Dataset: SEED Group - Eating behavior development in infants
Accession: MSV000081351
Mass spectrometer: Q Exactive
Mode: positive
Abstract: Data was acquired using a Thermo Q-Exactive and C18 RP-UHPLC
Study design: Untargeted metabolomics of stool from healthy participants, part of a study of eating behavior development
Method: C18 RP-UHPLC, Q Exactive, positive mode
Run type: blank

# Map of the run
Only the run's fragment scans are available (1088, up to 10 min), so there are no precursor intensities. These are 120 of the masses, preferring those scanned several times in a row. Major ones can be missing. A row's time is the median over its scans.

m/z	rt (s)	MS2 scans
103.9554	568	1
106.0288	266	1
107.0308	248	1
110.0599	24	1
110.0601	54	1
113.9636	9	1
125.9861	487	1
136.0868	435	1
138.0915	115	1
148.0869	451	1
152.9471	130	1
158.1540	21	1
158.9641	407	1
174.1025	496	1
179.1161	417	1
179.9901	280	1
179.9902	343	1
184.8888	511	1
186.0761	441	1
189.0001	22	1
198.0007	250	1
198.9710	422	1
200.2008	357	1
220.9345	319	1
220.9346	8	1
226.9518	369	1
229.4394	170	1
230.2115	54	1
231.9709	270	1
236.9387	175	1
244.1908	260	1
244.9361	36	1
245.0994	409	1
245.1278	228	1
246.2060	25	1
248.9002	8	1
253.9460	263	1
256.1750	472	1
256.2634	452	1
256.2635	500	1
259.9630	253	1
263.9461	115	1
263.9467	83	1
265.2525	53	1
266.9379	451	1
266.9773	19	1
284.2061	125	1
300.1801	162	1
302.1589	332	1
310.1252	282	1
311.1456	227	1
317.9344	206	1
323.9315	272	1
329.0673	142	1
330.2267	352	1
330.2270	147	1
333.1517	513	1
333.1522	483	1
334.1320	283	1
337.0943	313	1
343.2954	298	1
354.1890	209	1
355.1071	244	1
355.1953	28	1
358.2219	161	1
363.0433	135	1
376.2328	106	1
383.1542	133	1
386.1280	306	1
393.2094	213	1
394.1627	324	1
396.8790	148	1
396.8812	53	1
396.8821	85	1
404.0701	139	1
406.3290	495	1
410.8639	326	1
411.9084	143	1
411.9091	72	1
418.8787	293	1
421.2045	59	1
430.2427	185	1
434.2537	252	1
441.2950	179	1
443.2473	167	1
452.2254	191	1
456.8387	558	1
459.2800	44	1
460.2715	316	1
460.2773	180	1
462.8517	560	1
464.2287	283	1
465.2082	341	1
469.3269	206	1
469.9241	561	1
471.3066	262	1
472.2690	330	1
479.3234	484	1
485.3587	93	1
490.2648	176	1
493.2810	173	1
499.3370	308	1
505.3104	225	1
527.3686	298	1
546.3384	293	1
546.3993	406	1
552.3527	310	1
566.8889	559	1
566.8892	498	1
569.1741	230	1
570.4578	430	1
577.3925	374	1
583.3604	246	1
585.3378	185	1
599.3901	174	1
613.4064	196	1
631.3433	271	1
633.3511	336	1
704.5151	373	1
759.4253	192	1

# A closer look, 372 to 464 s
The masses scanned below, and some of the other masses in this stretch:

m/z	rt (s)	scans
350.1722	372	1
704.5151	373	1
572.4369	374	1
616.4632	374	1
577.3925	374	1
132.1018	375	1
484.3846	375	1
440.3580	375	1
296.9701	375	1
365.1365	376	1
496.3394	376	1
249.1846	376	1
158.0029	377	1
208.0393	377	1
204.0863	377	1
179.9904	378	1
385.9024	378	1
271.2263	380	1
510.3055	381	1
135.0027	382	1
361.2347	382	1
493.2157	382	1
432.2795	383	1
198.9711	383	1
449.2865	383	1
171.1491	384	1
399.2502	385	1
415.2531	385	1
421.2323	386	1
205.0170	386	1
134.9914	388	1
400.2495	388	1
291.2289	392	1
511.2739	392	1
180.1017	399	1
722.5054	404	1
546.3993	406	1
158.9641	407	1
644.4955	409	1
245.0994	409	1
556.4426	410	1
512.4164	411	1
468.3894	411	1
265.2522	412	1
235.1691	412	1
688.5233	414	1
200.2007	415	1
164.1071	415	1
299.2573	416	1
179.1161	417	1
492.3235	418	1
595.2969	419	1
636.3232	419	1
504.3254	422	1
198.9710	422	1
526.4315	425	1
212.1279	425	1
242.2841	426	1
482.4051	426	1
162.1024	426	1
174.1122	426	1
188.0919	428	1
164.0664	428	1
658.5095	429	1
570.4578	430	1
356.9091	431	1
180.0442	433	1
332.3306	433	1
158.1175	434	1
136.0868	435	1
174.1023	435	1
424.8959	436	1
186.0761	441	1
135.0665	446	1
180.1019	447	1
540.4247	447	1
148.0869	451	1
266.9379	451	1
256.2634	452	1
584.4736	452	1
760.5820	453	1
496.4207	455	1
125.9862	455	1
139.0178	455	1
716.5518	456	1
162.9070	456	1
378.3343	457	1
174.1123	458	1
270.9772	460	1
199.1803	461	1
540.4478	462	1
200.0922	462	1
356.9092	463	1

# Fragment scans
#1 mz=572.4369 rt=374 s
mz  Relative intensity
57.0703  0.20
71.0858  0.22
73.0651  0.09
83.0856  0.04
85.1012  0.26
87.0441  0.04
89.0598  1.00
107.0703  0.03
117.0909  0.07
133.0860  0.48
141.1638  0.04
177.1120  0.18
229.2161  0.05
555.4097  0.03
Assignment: Tentatively CCCCCCCCCCOCCOCCOCCOCCOCCOCCOCCOCCOCCO or a related isomer (C28H58O10, [M+NH4]+). Estimated probability 0.54. Likely class: Organooxygen compounds.
Assigned peaks: 229.2161 C14H29O2+; 177.1120 C8H17O4+; 133.0860 C6H13O3+; 117.0909 C6H13O2+; 89.0598 C4H9O2+; 87.0441 C4H7O2+; 85.1012 C6H13+; 73.0651 C4H9O+; 71.0858 C5H11+; 57.0703 C4H9+

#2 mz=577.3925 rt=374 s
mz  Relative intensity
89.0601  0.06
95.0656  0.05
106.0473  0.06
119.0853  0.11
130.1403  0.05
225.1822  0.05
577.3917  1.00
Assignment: Appears at about the same time as scan 1, and the two masses fit one molecule, C28H58O10, as [M+NH4]+ there and [M+Na]+ here. So this ion is probably C28H58NaO10+.
Assigned peaks: 577.3917 C28H58NaO10+ (precursor); 225.1822 C12H26NaO2+; 119.0853 C9H11+; 89.0601 C4H9O2+

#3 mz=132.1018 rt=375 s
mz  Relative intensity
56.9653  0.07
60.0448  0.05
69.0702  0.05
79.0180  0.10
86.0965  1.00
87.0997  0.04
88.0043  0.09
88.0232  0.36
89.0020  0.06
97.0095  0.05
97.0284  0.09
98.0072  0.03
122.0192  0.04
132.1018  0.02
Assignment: Tentatively Leucine, CC(C)CC(N)C(=O)O or a related isomer (C6H13NO2, [M+H]+). Estimated probability 0.50. Likely class: Carboxylic acids and derivatives.
Assigned peaks: 132.1018 C6H14NO2+ (precursor); 86.0965 C5H12N+ (CH2O2 lost); 69.0702 C5H9+ (CH5NO2 lost); 60.0448 C2H6NO+ (C4H8O lost)

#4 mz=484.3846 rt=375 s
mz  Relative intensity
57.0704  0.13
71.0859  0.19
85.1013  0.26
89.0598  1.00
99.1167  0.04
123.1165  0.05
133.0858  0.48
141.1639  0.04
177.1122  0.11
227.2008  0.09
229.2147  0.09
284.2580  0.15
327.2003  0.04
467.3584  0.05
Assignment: Tentatively CCCCCCCCCCOCCOCCOCCOCCOCCOCCOCCO or a related isomer (C24H50O8, [M+NH4]+). Estimated probability 0.66. Likely class: Organooxygen compounds.
Assigned peaks: 467.3584 C24H51O8+ (NH3 lost); 227.2008 C14H27O2+; 177.1122 C8H17O4+; 133.0858 C6H13O3+; 123.1165 C9H15+; 89.0598 C4H9O2+; 85.1013 C6H13+; 71.0859 C5H11+; 57.0704 C4H9+

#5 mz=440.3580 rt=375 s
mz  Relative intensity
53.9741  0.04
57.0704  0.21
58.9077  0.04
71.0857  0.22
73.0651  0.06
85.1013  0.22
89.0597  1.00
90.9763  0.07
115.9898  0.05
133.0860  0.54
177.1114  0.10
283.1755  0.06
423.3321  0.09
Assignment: Tentatively CCCCCCCCCCOCCOCCOCCOCCOCCOCCO or a related isomer (C22H46O7, [M+NH4]+). Estimated probability 0.63. Likely class: Organooxygen compounds.
Assigned peaks: 423.3321 C22H47O7+ (NH3 lost); 283.1755 C12H27O7+ (C10H23N lost); 177.1114 C8H17O4+; 133.0860 C6H13O3+; 89.0597 C4H9O2+; 85.1013 C6H13+; 73.0651 C4H9O+; 71.0857 C5H11+; 57.0704 C4H9+

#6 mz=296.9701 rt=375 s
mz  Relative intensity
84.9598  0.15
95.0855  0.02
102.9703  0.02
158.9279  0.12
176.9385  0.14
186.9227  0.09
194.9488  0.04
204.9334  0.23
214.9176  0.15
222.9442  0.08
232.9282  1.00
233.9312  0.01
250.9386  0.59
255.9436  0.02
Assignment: Reads as inorganic or metal-containing ion. Estimated probability 0.80.

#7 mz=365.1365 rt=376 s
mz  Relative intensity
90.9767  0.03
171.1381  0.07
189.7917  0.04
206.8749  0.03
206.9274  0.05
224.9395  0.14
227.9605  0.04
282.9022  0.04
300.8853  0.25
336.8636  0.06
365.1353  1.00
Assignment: Best ion formula, uncertain: C20H22NaO5+. This scan alone may not settle the call.

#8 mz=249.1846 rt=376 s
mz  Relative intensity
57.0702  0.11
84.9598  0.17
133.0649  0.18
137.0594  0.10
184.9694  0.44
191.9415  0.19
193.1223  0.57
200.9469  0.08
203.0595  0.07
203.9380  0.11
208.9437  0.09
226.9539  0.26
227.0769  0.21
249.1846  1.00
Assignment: Tentatively 3',5'-Bis(tert-butyl)-4'-hydroxyacetophenone, CC(=O)c1cc(C(C)(C)C)c(O)c(C(C)(C)C)c1 or a related isomer (C16H24O2, [M+H]+).

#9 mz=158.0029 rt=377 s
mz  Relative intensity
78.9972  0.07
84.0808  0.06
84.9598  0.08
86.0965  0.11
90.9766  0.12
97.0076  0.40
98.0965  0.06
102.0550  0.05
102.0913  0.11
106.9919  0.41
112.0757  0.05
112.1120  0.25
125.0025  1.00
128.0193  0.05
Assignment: No annotation.

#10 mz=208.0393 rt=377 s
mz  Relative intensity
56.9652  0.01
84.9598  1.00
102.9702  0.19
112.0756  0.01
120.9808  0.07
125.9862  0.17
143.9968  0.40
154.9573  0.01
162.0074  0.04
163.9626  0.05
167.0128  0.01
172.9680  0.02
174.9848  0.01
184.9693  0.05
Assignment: Likely calcium adduct ion: CaC7H10N3O2+. Estimated probability 0.80.

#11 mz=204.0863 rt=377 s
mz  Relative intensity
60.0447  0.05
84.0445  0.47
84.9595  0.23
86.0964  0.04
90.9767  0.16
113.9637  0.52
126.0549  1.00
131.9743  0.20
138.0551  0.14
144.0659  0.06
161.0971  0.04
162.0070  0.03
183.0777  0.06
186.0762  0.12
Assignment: Tentatively N-acetylglucosamine, CC(=O)NC1C(O)OC(CO)C(O)C1O or a related isomer (C8H15NO6, [M+H-H2O]+). Estimated probability 0.57. Likely class: Organooxygen compounds.
Assigned peaks: 186.0762 C8H12NO4+ (H2O lost); 144.0659 C6H10NO3+ (C2H4O2 lost); 138.0551 C7H8NO2+; 126.0549 C6H8NO2+ (C2H6O3 lost); 84.0445 C4H6NO+ (C4H8O4 lost); 60.0447 C2H6NO+ (C6H8O4 lost)
Candidates, with the chance of each: N-acetylglucosamine, CC(=O)NC1C(O)OC(CO)C(O)C1O as [M+H-H2O]+ (18%); N-Acetyl-D-Mannosamine, CC(=O)NC(C=O)C(O)C(O)C(O)CO as [M+H-H2O]+ (4%); CC1=NC2C(O1)OC(CO)C(O)C2O as [M+H]+ (3%); none of these (75%)

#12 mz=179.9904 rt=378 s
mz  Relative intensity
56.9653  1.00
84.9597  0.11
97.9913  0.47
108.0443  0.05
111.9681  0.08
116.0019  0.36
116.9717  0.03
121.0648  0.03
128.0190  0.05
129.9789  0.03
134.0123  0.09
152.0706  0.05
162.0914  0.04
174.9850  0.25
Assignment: Likely calcium adduct ion: CaC5H6N3S+. Estimated probability 0.62.

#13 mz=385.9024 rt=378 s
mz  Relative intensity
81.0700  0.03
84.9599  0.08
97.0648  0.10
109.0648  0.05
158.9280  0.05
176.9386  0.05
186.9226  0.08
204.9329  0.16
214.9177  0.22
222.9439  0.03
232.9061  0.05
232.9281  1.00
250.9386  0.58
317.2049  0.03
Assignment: Reads as inorganic or metal-containing ion. Estimated probability 0.80.

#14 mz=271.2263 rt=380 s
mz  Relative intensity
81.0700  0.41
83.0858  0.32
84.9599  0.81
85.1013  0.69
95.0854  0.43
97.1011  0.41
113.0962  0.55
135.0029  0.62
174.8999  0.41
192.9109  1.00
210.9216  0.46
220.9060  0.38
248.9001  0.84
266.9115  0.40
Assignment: Low-mass fragments fit 113.0962 C7H13O+, 97.1011 C7H13+, 95.0854 C7H11+, 85.1013 C6H13+, 83.0858 C6H11+, 81.0700 C6H9+.

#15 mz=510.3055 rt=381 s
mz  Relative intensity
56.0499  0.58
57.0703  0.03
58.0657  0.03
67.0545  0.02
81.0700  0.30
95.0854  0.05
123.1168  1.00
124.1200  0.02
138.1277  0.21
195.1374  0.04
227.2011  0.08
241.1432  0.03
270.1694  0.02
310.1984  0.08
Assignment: Best ion formula, uncertain: C27H44NO8+. Estimated probability 0.85.
Assigned peaks: 227.2011 C14H27O2+; 195.1374 C12H19O2+; 138.1277 C9H16N+; 123.1168 C9H15+; 95.0854 C7H11+; 81.0700 C6H9+; 56.0499 C3H6N+

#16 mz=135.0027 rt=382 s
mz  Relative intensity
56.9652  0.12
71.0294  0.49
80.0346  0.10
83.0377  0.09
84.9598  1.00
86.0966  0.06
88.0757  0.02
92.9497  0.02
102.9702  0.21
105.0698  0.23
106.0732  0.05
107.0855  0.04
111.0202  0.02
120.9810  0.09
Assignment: Unknown.

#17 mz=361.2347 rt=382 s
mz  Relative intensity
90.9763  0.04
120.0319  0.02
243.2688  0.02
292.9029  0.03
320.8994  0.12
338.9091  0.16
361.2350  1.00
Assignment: The ion is C20H34NaO4+. Another ion of the same compound would help confirm this.

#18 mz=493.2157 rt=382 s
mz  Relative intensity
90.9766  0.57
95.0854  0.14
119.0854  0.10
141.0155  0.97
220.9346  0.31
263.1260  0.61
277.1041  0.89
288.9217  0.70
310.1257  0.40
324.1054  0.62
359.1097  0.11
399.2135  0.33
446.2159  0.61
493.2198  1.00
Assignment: Low-mass fragments fit 119.0854 C9H11+, 95.0854 C7H11+.

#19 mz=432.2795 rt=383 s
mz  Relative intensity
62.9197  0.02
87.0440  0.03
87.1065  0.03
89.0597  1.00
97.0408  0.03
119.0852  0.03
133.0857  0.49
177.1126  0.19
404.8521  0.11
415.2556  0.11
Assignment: Likely Nonaethylene glycol, OCCOCCOCCOCCOCCOCCOCCOCCOCCO (C18H38O10, [M+NH4]+). Estimated probability 0.87. Likely class: Organooxygen compounds.
Assigned peaks: 415.2556 C18H39O10+ (NH3 lost); 177.1126 C8H17O4+ (piece *CCOCCOCCOCCO); 133.0857 C6H13O3+ (piece *CCOCCOCCO); 89.0597 C4H9O2+ (piece *CCOCCO)
Candidates for C18H38O10 [M+NH4]+, with the chance of each: Nonaethylene glycol, OCCOCCOCCOCCOCCOCCOCCOCCOCCO (87%); none of these (13%)

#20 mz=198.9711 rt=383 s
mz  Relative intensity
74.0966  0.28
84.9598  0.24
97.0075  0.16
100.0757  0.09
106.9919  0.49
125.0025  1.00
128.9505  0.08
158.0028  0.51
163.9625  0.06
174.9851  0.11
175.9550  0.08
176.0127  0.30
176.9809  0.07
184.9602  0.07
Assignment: Reads as inorganic or metal-containing ion. This scan alone may not settle the call. Estimated probability 0.78.

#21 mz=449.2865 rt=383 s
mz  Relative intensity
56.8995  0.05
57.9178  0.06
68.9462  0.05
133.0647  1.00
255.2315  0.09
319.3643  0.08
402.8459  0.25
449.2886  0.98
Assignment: Tentatively CC(C)(C)CC(C)(C)c1ccc(OCCOCCOCCOCCOCCO)cc1 (C24H42O6, [M+Na]+). Estimated probability 0.68. Likely class: Benzene and substituted derivatives. Another ion of the same compound would help confirm this.
Assigned peaks: 449.2886 C24H42NaO6+ (precursor); 255.2315 C16H31O2+ (C8H11NaO4 lost); 133.0647 C9H9O+

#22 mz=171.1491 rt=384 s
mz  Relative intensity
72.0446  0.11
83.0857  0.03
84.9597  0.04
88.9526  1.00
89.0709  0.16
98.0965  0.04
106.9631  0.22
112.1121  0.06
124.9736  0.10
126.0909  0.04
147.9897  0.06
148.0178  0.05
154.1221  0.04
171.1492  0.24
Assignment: Best ion formula, uncertain: C9H19N2O+. Some main peaks are unassigned, so the spectrum may be mixed.

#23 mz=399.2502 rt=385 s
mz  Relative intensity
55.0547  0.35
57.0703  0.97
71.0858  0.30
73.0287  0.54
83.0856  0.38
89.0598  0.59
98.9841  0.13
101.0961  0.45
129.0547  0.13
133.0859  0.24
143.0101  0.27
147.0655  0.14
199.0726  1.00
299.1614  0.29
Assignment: Likely Tri(butoxyethyl)phosphate, CCCCOCCOP(=O)(OCCOCCCC)OCCOCCCC (C18H39O7P, [M+H]+). Estimated probability 0.73. Likely class: Organic phosphoric acids and derivatives.
Assigned peaks: 299.1614 C12H28O6P+ (piece *OP(=O)(OCCOCCCC)OCCOCCCC); 199.0726 C6H16O5P+; 147.0655 C6H11O4+; 143.0101 C2H8O5P+; 133.0859 C6H13O3+; 129.0547 C6H9O3+; 101.0961 C6H13O+ (piece *CCOCCCC); 98.9841 H4O4P+; 89.0598 C4H9O2+; 83.0856 C6H11+; 73.0287 C3H5O2+; 71.0858 C5H11+; 57.0703 C4H9+ (piece *CCCC); 55.0547 C4H7+
Candidates for C18H39O7P [M+H]+, with the chance of each: Tri(butoxyethyl)phosphate, CCCCOCCOP(=O)(OCCOCCCC)OCCOCCCC (73%); none of these (27%)

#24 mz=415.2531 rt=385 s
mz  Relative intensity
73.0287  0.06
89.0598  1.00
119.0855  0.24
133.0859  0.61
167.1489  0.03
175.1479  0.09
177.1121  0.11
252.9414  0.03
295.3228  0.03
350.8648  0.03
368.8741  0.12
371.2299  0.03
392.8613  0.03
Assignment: Likely Nonaethylene glycol, OCCOCCOCCOCCOCCOCCOCCOCCOCCO (C18H38O10, [M+H]+). Estimated probability 0.87. Likely class: Organooxygen compounds.
Assigned peaks: 177.1121 C8H17O4+ (piece *CCOCCOCCOCCO); 175.1479 C13H19+; 133.0859 C6H13O3+ (piece *CCOCCOCCO); 119.0855 C9H11+; 89.0598 C4H9O2+ (piece *CCOCCO); 73.0287 C3H5O2+
Candidates for C18H38O10 [M+H]+, with the chance of each: Nonaethylene glycol, OCCOCCOCCOCCOCCOCCOCCOCCOCCO (87%); none of these (13%)

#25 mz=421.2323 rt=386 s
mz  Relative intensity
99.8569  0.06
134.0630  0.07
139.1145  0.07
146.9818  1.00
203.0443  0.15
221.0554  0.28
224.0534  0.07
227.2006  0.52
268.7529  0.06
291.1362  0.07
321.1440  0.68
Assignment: Appears at about the same time as scan 23, and the two masses fit one molecule, C18H39O7P, as [M+H]+ there and [M+Na]+ here. Going by this scan only: Candidate ion formulas, none certain: C18H39NaO7P+ 0.72. Top candidate: [M+Na]+ of C18H39O7P. Under C18H39NaO7P+: fragments: 321.1440 C12H27NaO6P+, 227.2006 C14H27O2+, 221.0554 C6H15NaO5P+, 203.0443 C6H13NaO4P+, 146.9818 C2H5NaO4P+. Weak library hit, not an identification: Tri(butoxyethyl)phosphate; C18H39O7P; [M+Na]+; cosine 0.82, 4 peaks.

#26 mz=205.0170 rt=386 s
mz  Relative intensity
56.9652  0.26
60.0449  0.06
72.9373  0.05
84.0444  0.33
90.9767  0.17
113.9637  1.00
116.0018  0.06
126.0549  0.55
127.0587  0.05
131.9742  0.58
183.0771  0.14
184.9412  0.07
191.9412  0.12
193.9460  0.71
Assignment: Likely iron adduct ion: FeC7H9N4+. This scan alone may not settle the call. Estimated probability 0.81.

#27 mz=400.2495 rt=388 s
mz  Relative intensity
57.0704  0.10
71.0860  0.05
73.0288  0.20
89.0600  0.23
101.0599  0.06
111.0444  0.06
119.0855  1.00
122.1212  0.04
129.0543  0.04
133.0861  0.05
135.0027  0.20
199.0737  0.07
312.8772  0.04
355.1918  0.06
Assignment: Low-mass fragments fit 133.0861 C6H13O3+, 119.0855 C9H11+, 111.0444 C6H7O2+, 101.0599 C5H9O2+, 89.0600 C4H9O2+, 73.0288 C3H5O2+, 57.0704 C4H9+. Commonly read as 89.0600 (polyethylene glycol unit), though other structures fit. Candidate ion formulas, none certain: C24H34NO4+ 0.19.

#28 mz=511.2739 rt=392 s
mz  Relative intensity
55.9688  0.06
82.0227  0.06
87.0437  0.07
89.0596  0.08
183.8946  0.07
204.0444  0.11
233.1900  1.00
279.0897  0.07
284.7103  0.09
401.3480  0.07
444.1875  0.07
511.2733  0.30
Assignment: Low-mass fragments fit 89.0596 C4H9O2+, 87.0437 C4H7O2+.

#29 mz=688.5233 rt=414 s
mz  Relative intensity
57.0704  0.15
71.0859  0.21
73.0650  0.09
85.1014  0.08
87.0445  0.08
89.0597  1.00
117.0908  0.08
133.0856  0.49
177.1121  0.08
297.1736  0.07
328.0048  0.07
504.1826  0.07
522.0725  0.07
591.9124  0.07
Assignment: Tentatively CCCCCCCCCCCCOCCOCCOCCOCCOCCOCCOCCOCCOCCOCCOCCO or a related isomer (C34H70O12, [M+NH4]+). Estimated probability 0.56. Likely class: Organooxygen compounds.
Assigned peaks: 177.1121 C8H17O4+; 133.0856 C6H13O3+; 117.0908 C6H13O2+; 89.0597 C4H9O2+; 87.0445 C4H7O2+; 85.1014 C6H13+; 73.0650 C4H9O+; 71.0859 C5H11+; 57.0704 C4H9+

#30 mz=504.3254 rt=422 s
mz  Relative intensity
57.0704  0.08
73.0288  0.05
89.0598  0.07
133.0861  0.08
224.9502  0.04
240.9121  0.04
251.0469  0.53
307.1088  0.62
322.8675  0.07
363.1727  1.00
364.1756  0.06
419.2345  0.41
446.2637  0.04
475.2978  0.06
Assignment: Low-mass fragments fit 133.0861 C6H13O3+, 89.0598 C4H9O2+, 73.0288 C3H5O2+, 57.0704 C4H9+.

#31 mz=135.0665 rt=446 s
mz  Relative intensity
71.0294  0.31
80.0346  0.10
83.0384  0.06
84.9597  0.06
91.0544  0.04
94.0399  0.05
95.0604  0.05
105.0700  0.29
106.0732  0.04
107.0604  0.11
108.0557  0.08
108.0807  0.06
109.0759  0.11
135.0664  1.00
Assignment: C6H7N4+; most likely C6H6N4 as [M+H]+. No structure assigned.

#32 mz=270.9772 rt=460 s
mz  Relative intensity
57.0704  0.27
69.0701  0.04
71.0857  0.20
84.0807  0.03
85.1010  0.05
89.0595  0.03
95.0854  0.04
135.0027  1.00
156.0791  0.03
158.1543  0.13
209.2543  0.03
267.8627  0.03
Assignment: Low-mass fragments fit 57.0704 C4H9+.

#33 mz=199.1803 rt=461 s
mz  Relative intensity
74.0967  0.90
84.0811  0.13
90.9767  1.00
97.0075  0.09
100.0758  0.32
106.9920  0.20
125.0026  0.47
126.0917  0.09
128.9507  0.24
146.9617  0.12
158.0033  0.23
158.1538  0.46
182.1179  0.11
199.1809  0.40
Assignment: The ion is C11H23N2O+.

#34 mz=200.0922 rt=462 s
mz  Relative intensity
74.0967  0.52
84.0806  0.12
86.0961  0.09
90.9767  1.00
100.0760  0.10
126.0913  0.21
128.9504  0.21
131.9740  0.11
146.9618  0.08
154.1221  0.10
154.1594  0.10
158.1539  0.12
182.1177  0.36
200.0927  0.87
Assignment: Mass differences fit C2H2O3 to 126.0913. Low-mass fragments fit 126.0913 C7H12NO+, 100.0760 C5H10NO+, 86.0961 C5H12N+, 84.0806 C5H10N+, 74.0967 C4H12N+.

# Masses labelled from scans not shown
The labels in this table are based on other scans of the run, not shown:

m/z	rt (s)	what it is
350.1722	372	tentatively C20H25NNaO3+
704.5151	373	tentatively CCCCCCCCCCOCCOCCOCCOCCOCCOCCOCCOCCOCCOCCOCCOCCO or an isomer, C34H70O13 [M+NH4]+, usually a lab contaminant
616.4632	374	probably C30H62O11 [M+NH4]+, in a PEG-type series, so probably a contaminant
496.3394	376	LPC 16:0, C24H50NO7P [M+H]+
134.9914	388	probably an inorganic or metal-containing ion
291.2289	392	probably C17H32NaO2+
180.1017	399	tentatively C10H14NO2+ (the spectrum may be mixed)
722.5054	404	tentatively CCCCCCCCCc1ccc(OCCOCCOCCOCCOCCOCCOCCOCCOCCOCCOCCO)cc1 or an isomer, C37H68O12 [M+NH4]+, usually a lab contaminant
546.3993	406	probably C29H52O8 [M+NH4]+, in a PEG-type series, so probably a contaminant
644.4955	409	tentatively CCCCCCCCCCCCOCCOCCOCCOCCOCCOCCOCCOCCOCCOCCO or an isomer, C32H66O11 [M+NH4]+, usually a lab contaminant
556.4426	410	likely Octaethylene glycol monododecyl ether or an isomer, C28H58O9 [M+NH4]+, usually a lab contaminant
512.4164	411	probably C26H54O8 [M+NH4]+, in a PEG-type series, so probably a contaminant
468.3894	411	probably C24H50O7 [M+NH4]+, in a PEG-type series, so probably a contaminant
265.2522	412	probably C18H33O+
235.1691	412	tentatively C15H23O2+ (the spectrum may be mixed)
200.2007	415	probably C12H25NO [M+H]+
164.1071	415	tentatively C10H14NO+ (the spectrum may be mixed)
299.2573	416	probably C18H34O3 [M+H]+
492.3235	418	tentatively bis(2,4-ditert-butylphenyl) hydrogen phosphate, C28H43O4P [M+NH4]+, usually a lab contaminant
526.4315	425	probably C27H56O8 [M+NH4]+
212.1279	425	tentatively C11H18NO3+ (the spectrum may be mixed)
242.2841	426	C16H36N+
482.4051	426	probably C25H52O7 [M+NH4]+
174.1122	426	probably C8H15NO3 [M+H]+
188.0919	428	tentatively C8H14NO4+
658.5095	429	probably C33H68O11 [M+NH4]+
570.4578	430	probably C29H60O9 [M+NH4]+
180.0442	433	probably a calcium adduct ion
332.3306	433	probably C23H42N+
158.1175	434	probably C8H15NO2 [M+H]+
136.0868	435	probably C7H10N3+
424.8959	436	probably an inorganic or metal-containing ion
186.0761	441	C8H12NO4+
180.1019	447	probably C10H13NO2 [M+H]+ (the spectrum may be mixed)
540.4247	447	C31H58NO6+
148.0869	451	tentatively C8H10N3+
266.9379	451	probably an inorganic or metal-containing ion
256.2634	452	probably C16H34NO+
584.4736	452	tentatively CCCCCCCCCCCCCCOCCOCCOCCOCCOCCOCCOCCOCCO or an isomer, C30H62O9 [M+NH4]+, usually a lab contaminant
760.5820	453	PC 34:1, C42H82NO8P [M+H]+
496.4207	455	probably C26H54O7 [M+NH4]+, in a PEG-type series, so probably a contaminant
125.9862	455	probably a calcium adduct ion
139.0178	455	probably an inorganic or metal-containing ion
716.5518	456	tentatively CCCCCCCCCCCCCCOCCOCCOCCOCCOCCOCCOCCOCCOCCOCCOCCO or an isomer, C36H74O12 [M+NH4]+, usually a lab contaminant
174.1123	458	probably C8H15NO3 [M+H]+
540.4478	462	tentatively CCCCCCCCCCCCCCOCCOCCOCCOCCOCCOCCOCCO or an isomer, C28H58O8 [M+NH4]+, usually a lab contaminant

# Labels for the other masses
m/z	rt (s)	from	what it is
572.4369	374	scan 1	tentatively CCCCCCCCCCOCCOCCOCCOCCOCCOCCOCCOCCOCCO or an isomer, C28H58O10 [M+NH4]+, usually a lab contaminant
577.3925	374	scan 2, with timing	probably [M+Na]+ of the molecule that gives 572.4369 (tentatively CCCCCCCCCCOCCOCCOCCOCCOCCOCCOCCOCCOCCO or an isomer), usually a lab contaminant
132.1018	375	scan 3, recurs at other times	tentatively Leucine or an isomer, C6H13NO2 [M+H]+ (perhaps background, or a peak's tail)
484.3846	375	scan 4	tentatively CCCCCCCCCCOCCOCCOCCOCCOCCOCCOCCO or an isomer, C24H50O8 [M+NH4]+, usually a lab contaminant
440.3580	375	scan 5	tentatively CCCCCCCCCCOCCOCCOCCOCCOCCOCCO or an isomer, C22H46O7 [M+NH4]+, usually a lab contaminant
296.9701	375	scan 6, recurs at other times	probably an inorganic or metal-containing ion (perhaps background, or a peak's tail)
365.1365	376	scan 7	tentatively C20H22NaO5+
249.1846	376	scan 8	tentatively 3',5'-Bis(tert-butyl)-4'-hydroxyacetophenone or an isomer, C16H24O2 [M+H]+, usually a lab contaminant
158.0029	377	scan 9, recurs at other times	unknown (perhaps background, or a peak's tail)
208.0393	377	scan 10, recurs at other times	probably a calcium adduct ion (perhaps background, or a peak's tail)
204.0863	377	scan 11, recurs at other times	tentatively N-acetylglucosamine or an isomer, C8H15NO6 [M+H-H2O]+ (perhaps background, or a peak's tail)
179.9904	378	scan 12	probably a calcium adduct ion
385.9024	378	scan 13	probably an inorganic or metal-containing ion
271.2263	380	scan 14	unknown
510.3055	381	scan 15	tentatively C27H44NO8+
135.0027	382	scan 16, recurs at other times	unknown (perhaps background, or a peak's tail)
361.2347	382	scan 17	probably C20H34NaO4+
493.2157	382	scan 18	unknown
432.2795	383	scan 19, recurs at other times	likely Nonaethylene glycol, C18H38O10 [M+NH4]+, usually a lab contaminant (perhaps background, or a peak's tail)
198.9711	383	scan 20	probably an inorganic or metal-containing ion
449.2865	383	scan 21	tentatively CC(C)(C)CC(C)(C)c1ccc(OCCOCCOCCOCCOCCO)cc1, C24H42O6 [M+Na]+, usually a lab contaminant
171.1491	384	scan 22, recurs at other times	tentatively C9H19N2O+ (the spectrum may be mixed) (perhaps background, or a peak's tail)
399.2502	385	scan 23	likely Tri(butoxyethyl)phosphate, C18H39O7P [M+H]+, usually a lab contaminant
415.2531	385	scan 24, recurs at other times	likely Nonaethylene glycol, C18H38O10 [M+H]+, usually a lab contaminant (perhaps background, or a peak's tail)
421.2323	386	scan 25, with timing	probably [M+Na]+ of the molecule that gives 399.2502 (likely Tri(butoxyethyl)phosphate), usually a lab contaminant
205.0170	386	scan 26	probably an iron adduct ion
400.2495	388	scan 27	unknown
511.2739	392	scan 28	unknown
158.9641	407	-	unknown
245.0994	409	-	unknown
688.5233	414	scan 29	tentatively CCCCCCCCCCCCOCCOCCOCCOCCOCCOCCOCCOCCOCCOCCOCCO or an isomer, C34H70O12 [M+NH4]+, usually a lab contaminant
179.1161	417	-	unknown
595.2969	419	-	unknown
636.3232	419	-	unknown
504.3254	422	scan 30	unknown
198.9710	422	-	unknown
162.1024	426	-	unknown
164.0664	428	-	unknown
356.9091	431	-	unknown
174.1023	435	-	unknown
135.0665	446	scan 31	probably C6H6N4 [M+H]+
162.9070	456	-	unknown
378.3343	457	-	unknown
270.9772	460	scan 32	unknown
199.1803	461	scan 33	probably C11H23N2O+
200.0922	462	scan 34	unknown
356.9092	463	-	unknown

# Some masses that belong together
- At 374 s, 2 masses probably come from one molecule, tentatively CCCCCCCCCCOCCOCCOCCOCCOCCOCCOCCOCCOCCO or an isomer (C28H58O10), usually a lab contaminant: 572.4369 [M+NH4]+ and 577.3925 [M+Na]+.
- At 385 s, 2 masses probably come from one molecule, likely Tri(butoxyethyl)phosphate (C18H39O7P), usually a lab contaminant: 399.2502 [M+H]+ and 421.2323 [M+Na]+.